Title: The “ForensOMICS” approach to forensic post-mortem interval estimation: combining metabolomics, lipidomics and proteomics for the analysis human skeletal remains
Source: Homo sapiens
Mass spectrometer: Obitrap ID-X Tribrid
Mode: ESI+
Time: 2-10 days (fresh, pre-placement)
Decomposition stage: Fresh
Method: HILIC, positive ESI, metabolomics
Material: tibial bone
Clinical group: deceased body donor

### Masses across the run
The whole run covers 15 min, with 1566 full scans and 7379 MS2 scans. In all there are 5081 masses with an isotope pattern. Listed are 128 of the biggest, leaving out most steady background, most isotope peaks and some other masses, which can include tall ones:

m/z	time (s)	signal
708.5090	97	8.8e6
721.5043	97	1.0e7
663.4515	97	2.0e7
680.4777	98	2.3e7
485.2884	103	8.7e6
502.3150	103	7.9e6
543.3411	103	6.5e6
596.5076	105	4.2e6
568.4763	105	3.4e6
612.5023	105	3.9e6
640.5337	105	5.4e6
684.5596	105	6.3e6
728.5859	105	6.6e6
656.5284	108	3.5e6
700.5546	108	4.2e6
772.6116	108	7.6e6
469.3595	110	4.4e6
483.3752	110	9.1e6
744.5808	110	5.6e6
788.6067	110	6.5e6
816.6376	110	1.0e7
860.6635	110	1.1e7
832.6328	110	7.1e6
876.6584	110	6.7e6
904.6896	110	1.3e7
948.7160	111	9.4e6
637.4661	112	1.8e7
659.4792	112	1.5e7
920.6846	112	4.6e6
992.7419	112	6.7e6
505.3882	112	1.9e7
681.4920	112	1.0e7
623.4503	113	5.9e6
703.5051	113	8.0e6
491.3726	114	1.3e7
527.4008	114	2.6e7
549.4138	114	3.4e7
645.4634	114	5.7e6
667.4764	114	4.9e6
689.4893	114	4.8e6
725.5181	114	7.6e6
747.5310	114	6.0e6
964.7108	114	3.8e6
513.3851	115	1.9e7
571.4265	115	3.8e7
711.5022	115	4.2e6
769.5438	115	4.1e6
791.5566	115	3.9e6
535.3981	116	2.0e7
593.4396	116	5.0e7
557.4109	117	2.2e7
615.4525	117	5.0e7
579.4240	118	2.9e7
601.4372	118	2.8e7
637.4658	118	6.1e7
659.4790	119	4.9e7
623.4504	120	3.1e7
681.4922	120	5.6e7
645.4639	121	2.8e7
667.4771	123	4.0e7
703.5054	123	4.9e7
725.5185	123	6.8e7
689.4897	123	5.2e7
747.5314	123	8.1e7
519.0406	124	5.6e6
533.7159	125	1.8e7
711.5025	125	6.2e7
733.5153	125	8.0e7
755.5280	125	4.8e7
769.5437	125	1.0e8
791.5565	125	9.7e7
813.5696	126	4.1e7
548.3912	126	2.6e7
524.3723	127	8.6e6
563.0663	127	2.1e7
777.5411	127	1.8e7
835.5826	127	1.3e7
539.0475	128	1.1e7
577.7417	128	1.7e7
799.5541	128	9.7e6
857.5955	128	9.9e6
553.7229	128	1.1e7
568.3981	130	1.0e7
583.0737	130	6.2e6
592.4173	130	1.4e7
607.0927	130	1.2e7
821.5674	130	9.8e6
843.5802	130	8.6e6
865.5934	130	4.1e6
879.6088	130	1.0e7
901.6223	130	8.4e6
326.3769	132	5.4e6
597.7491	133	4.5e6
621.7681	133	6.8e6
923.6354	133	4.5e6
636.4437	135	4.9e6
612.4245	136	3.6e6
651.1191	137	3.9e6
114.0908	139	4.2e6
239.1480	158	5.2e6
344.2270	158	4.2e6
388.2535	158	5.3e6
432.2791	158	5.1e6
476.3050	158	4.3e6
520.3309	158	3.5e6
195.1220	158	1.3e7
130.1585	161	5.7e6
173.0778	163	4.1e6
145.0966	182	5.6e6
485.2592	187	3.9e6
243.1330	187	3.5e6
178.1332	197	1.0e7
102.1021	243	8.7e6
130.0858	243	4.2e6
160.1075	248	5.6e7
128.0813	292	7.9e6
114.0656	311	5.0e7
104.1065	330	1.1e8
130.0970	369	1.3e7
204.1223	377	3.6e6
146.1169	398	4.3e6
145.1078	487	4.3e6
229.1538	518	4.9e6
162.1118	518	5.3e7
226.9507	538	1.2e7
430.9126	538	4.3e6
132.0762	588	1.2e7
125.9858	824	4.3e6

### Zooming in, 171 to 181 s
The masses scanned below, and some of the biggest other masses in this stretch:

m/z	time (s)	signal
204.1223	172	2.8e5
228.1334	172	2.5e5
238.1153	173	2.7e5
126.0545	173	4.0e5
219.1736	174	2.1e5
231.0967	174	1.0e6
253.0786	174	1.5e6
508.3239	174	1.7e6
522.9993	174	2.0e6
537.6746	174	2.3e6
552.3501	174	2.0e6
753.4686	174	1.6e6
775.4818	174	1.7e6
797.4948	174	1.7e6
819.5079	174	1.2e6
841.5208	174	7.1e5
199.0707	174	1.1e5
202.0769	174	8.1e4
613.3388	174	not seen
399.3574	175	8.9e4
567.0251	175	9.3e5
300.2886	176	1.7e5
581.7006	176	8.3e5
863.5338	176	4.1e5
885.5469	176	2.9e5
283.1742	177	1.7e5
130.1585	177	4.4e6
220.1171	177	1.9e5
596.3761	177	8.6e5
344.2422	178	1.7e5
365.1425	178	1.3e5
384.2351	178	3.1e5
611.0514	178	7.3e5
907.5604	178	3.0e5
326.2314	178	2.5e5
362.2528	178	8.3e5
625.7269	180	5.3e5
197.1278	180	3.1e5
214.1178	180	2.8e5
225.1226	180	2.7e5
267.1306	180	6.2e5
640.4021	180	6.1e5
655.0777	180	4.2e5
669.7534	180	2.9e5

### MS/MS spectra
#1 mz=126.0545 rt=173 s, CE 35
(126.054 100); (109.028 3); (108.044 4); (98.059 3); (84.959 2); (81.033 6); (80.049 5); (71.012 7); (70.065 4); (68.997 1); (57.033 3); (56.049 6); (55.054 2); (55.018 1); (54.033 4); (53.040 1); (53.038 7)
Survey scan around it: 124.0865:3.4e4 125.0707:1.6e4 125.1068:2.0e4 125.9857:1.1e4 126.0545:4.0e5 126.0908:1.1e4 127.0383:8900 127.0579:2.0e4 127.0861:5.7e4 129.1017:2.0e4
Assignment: C6H8NO2+; most likely C6H7NO2 as [M+H]+. No structure assigned.
Peak assignments: 53.038 C4H5+; 54.033 C3H4N+; 55.018 C3H3O+; 55.054 C4H7+; 56.049 C3H6N+; 57.033 C3H5O+; 68.997 C3HO2+; 70.065 C4H8N+; 71.012 C3H3O2+; 80.049 C5H6N+; 81.033 C5H5O+; 98.059 C5H8NO+; 108.044 C6H6NO+; 109.028 C6H5O2+; 126.054 precursor
Structure candidates for C6H7NO2 [M+H]+, most likely first: 0.06 2-methyl-4H-1,4-oxazepin-5-one, CC1=CNC(=O)C=CO1; 0.04 Cc1occc(=O)c1N (in silico); 0.03 Cc1c(N)occc1=O (in silico); 0.87 other

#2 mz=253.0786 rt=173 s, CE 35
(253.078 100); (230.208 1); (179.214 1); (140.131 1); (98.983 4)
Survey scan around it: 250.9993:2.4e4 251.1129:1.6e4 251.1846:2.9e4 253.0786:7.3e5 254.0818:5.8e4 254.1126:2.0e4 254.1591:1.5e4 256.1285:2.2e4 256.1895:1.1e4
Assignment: C9H14N2NaO5+; most likely C9H14N2O5 as [M+Na]+. No structure assigned. Another ion of the same compound would help confirm this.

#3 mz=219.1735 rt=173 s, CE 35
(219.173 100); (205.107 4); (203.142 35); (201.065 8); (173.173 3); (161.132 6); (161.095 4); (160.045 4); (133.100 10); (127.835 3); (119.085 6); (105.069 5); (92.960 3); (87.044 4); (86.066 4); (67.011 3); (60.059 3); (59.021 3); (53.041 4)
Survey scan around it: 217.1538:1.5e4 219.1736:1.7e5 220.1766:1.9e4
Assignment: Ion formula C15H23O+; adduct and structure open.
Peak assignments: 105.069 C8H9+; 119.085 C9H11+; 133.100 C10H13+; 161.095 C11H13O+; 161.132 C12H17+; 203.142 C14H19O+; 219.173 precursor

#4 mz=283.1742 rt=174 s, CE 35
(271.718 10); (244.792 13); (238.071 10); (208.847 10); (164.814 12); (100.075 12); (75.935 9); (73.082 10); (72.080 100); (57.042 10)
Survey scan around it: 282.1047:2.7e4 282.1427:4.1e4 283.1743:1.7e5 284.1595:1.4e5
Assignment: No formula scored well. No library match.

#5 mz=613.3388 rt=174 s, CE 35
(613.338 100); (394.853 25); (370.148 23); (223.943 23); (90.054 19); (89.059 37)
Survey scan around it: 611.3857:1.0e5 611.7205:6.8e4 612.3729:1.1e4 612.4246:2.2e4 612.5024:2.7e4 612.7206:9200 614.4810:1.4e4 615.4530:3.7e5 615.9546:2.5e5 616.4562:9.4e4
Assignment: Best ion formula, uncertain: C26H54NaO14+. A better scan would help confirm this.

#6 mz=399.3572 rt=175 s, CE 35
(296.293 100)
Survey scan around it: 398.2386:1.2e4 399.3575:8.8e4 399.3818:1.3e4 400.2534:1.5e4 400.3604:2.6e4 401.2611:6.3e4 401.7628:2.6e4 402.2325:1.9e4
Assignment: [M+H]+ of C23H46N2O3; a weak lead is pendecamaine, CCCCCCCCCCCCCCCC(=O)NCCC[N+](C)(C)CC(=O)[O-] or something close to it.
Peak assignments: 296.293 C19H38NO+

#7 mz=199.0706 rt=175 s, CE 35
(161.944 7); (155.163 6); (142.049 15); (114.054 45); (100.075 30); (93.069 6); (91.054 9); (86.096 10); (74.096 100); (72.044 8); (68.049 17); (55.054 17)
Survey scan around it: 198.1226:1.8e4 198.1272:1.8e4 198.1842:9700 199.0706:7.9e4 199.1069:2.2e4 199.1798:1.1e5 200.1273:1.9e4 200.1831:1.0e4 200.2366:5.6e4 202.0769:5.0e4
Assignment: Ion formula C8H11N2O4+; adduct and structure open. A better scan would help confirm this. The spectrum may be mixed.
Peak assignments: 55.054 C4H7+; 68.049 C4H6N+; 72.044 C3H6NO+; 91.054 C7H7+; 93.069 C7H9+; 100.075 C5H10NO+; 114.054 C5H8NO2+; 142.049 C6H8NO3+

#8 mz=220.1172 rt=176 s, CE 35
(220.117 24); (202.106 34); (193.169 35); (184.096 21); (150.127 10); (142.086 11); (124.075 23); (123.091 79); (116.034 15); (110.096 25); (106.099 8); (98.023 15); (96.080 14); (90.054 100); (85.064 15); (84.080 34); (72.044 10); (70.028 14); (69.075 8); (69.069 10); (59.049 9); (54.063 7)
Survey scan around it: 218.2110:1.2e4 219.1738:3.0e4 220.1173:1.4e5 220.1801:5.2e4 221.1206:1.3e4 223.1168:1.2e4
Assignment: [M+H]+ of C9H17NO5, probably pantothenic acid, CC(C)(CO)C(O)C(=O)NCCC(=O)O.
Peak assignments: 59.049 C3H7O+; 69.069 C5H9+; 70.028 C3H4NO+; 72.044 C3H6NO+; 84.080 C5H10N+; 85.064 C5H9O+; 90.054 C3H8NO2+; 96.080 C6H10N+; 98.023 C4H4NO2+; 110.096 C7H12N+; 116.034 C4H6NO3+; 124.075 C7H10NO+; 142.086 C7H12NO2+; 184.096 C9H14NO3+; 202.106 C9H16NO4+; 220.117 precursor
Structure candidates for C9H17NO5 [M+H]+, most likely first: 0.87 pantothenic acid, CC(C)(CO)C(O)C(=O)NCCC(=O)O; 0.13 other

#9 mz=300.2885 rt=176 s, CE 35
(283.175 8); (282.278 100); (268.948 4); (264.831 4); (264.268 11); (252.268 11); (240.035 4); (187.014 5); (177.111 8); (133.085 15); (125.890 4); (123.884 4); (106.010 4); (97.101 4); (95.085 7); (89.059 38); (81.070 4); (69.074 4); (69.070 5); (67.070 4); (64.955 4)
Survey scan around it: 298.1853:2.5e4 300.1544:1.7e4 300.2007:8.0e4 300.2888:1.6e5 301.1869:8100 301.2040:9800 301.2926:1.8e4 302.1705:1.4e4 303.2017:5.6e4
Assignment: C18H38NO2+; most likely C18H37NO2 as [M+H]+. No structure assigned.
Peak assignments: 69.070 C5H9+; 95.085 C7H11+; 97.101 C7H13+; 252.268 C17H34N+; 264.268 C18H34N+; 282.278 C18H36NO+

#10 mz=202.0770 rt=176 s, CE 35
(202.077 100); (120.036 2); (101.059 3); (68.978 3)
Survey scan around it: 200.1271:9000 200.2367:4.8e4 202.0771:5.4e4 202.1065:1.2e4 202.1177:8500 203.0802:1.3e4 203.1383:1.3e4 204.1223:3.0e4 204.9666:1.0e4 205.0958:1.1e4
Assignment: Likely inorganic or metal-containing ion. A better scan would help confirm this.

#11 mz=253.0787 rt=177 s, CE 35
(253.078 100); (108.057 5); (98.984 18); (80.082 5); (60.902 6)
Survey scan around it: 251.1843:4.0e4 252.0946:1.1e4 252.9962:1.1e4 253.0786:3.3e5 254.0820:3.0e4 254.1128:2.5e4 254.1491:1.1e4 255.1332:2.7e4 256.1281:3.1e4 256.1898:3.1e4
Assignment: C9H14N2NaO5+; most likely C9H14N2O5 as [M+Na]+. No structure assigned. Another ion of the same compound would help confirm this.
Peak assignments: 108.057 C7H8O+•; 253.078 precursor

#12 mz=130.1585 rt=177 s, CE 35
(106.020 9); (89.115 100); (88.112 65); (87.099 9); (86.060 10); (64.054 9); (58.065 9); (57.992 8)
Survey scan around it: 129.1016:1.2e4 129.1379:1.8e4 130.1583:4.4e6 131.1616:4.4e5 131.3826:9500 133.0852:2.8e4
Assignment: Ion formula C8H20N+; adduct and structure open. Some main peaks are unassigned, so the spectrum may be mixed.

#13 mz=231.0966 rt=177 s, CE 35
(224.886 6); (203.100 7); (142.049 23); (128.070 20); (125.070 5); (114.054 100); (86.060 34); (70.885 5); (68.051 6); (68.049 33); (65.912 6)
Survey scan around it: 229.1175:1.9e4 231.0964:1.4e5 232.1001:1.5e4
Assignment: Elutes with scan 2, and together they fit one molecule, C9H14N2O5, as [M+Na]+ there and [M+H]+ here. That would make the ion C9H15N2O5+.
Peak assignments: 68.049 C4H6N+; 86.060 C4H8NO+; 114.054 C5H8NO2+; 125.070 C6H9N2O+; 128.070 C6H10NO2+; 142.049 C6H8NO3+
Structure candidates for C9H14N2O5 [M+H]+, most likely first: 0.15 COC(=O)CNC(=O)C1CC(O)CN1C=O (in silico); 0.03 CC(NC(=O)C1CC(O)CN1C=O)C(=O)O (in silico); 0.82 other

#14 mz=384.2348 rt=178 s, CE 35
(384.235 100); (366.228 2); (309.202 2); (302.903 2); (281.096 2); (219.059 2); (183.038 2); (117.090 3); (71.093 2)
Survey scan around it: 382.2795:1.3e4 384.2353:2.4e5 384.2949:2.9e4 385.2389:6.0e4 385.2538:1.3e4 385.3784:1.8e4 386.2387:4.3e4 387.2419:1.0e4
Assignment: Ion formula C18H35NNaO6+; adduct and structure open. Another ion of the same compound would help confirm this.

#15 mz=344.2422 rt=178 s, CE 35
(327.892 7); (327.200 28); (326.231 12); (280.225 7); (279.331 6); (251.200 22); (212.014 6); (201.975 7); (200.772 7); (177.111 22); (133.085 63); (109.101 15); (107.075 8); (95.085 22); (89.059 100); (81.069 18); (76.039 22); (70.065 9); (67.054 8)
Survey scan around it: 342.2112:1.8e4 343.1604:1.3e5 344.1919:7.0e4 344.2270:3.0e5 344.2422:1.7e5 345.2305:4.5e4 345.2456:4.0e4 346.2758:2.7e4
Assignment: C18H34NO5+; most likely C18H33NO5 as [M+H]+. No structure assigned. The spectrum may be mixed.
Peak assignments: 67.054 C5H7+; 70.065 C4H8N+; 76.039 C2H6NO2+; 81.069 C6H9+; 95.085 C7H11+; 109.101 C8H13+; 251.200 C16H27O2+; 280.225 C17H30NO2+; 326.231 C18H32NO4+
Structure candidates for C18H33NO5 [M+H]+, most likely first: 0.18 O=C(O)CNC(=O)CCCCCCCCC(=O)CCCCCCO (in silico); 0.82 other

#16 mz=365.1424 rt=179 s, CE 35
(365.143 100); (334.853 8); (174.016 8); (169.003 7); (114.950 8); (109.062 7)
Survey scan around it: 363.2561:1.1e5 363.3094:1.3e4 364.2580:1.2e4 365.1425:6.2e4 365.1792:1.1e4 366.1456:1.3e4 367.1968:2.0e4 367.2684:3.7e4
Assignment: C14H22N4NaO6+; most likely C14H22N4O6 as [M+Na]+. No structure assigned. Another ion of the same compound would help confirm this.
Peak assignments: 109.062 C5H10NaO+; 365.143 precursor

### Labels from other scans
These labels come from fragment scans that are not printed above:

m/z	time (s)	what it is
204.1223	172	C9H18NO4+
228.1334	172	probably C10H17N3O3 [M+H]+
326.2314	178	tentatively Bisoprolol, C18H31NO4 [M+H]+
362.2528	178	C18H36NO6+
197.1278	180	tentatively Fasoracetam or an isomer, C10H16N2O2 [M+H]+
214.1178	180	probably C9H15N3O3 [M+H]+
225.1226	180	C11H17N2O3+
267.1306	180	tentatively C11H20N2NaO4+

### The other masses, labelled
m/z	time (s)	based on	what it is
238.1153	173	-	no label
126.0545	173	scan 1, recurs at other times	probably C6H7NO2 [M+H]+ (perhaps background, or a peak's tail)
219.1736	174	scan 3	C15H23O+
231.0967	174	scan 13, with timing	probably [M+H]+ of the molecule that gives 253.0786 (C9H14N2O5)
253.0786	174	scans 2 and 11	probably C9H14N2O5 [M+Na]+
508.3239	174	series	likely an ethoxylated polymer, one of a series with steps of C2H4O
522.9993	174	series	likely an ethoxylated polymer, one of a series with steps of C2H4O
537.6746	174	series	likely an ethoxylated polymer, one of a series with steps of C2H4O
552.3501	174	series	likely an ethoxylated polymer, one of a series with steps of C2H4O
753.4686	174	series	likely an ethoxylated polymer, one of a series with steps of C2H4O
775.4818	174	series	likely an ethoxylated polymer, one of a series with steps of C2H4O
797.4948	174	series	likely an ethoxylated polymer, one of a series with steps of C2H4O
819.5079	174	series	likely an ethoxylated polymer, one of a series with steps of C2H4O
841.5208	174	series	likely an ethoxylated polymer, one of a series with steps of C2H4O
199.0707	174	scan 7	probably C8H11N2O4+ (the spectrum may be mixed)
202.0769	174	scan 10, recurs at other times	probably an inorganic or metal-containing ion (perhaps background, or a peak's tail)
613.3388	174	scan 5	tentatively C26H54NaO14+ (not in the survey scan, so doubtful)
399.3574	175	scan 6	tentatively pendecamaine or an isomer, C23H46N2O3 [M+H]+, usually a lab contaminant
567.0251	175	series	likely an ethoxylated polymer, one of a series with steps of C2H4O
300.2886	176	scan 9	probably C18H37NO2 [M+H]+
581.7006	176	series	likely an ethoxylated polymer, one of a series with steps of C2H4O
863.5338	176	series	likely an ethoxylated polymer, one of a series with steps of C2H4O
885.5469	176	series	likely an ethoxylated polymer, one of a series with steps of C2H4O
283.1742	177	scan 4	no label
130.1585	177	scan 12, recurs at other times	probably C8H20N+ (the spectrum may be mixed) (perhaps background, or a peak's tail)
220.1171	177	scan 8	likely pantothenic acid, C9H17NO5 [M+H]+
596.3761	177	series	likely an ethoxylated polymer, one of a series with steps of C2H4O
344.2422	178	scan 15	probably C18H33NO5 [M+H]+ (the spectrum may be mixed)
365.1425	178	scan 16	probably C14H22N4O6 [M+Na]+
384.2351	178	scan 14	probably C18H35NNaO6+
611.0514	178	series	likely an ethoxylated polymer, one of a series with steps of C2H4O
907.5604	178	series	likely an ethoxylated polymer, one of a series with steps of C2H4O
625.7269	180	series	likely an ethoxylated polymer, one of a series with steps of C2H4O
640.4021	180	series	likely an ethoxylated polymer, one of a series with steps of C2H4O
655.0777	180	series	likely an ethoxylated polymer, one of a series with steps of C2H4O
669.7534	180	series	likely an ethoxylated polymer, one of a series with steps of C2H4O

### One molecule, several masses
- At 174 s, 2 masses probably come from one molecule, C9H14N2O5: 253.0786 [M+Na]+ and 231.0967 [M+H]+.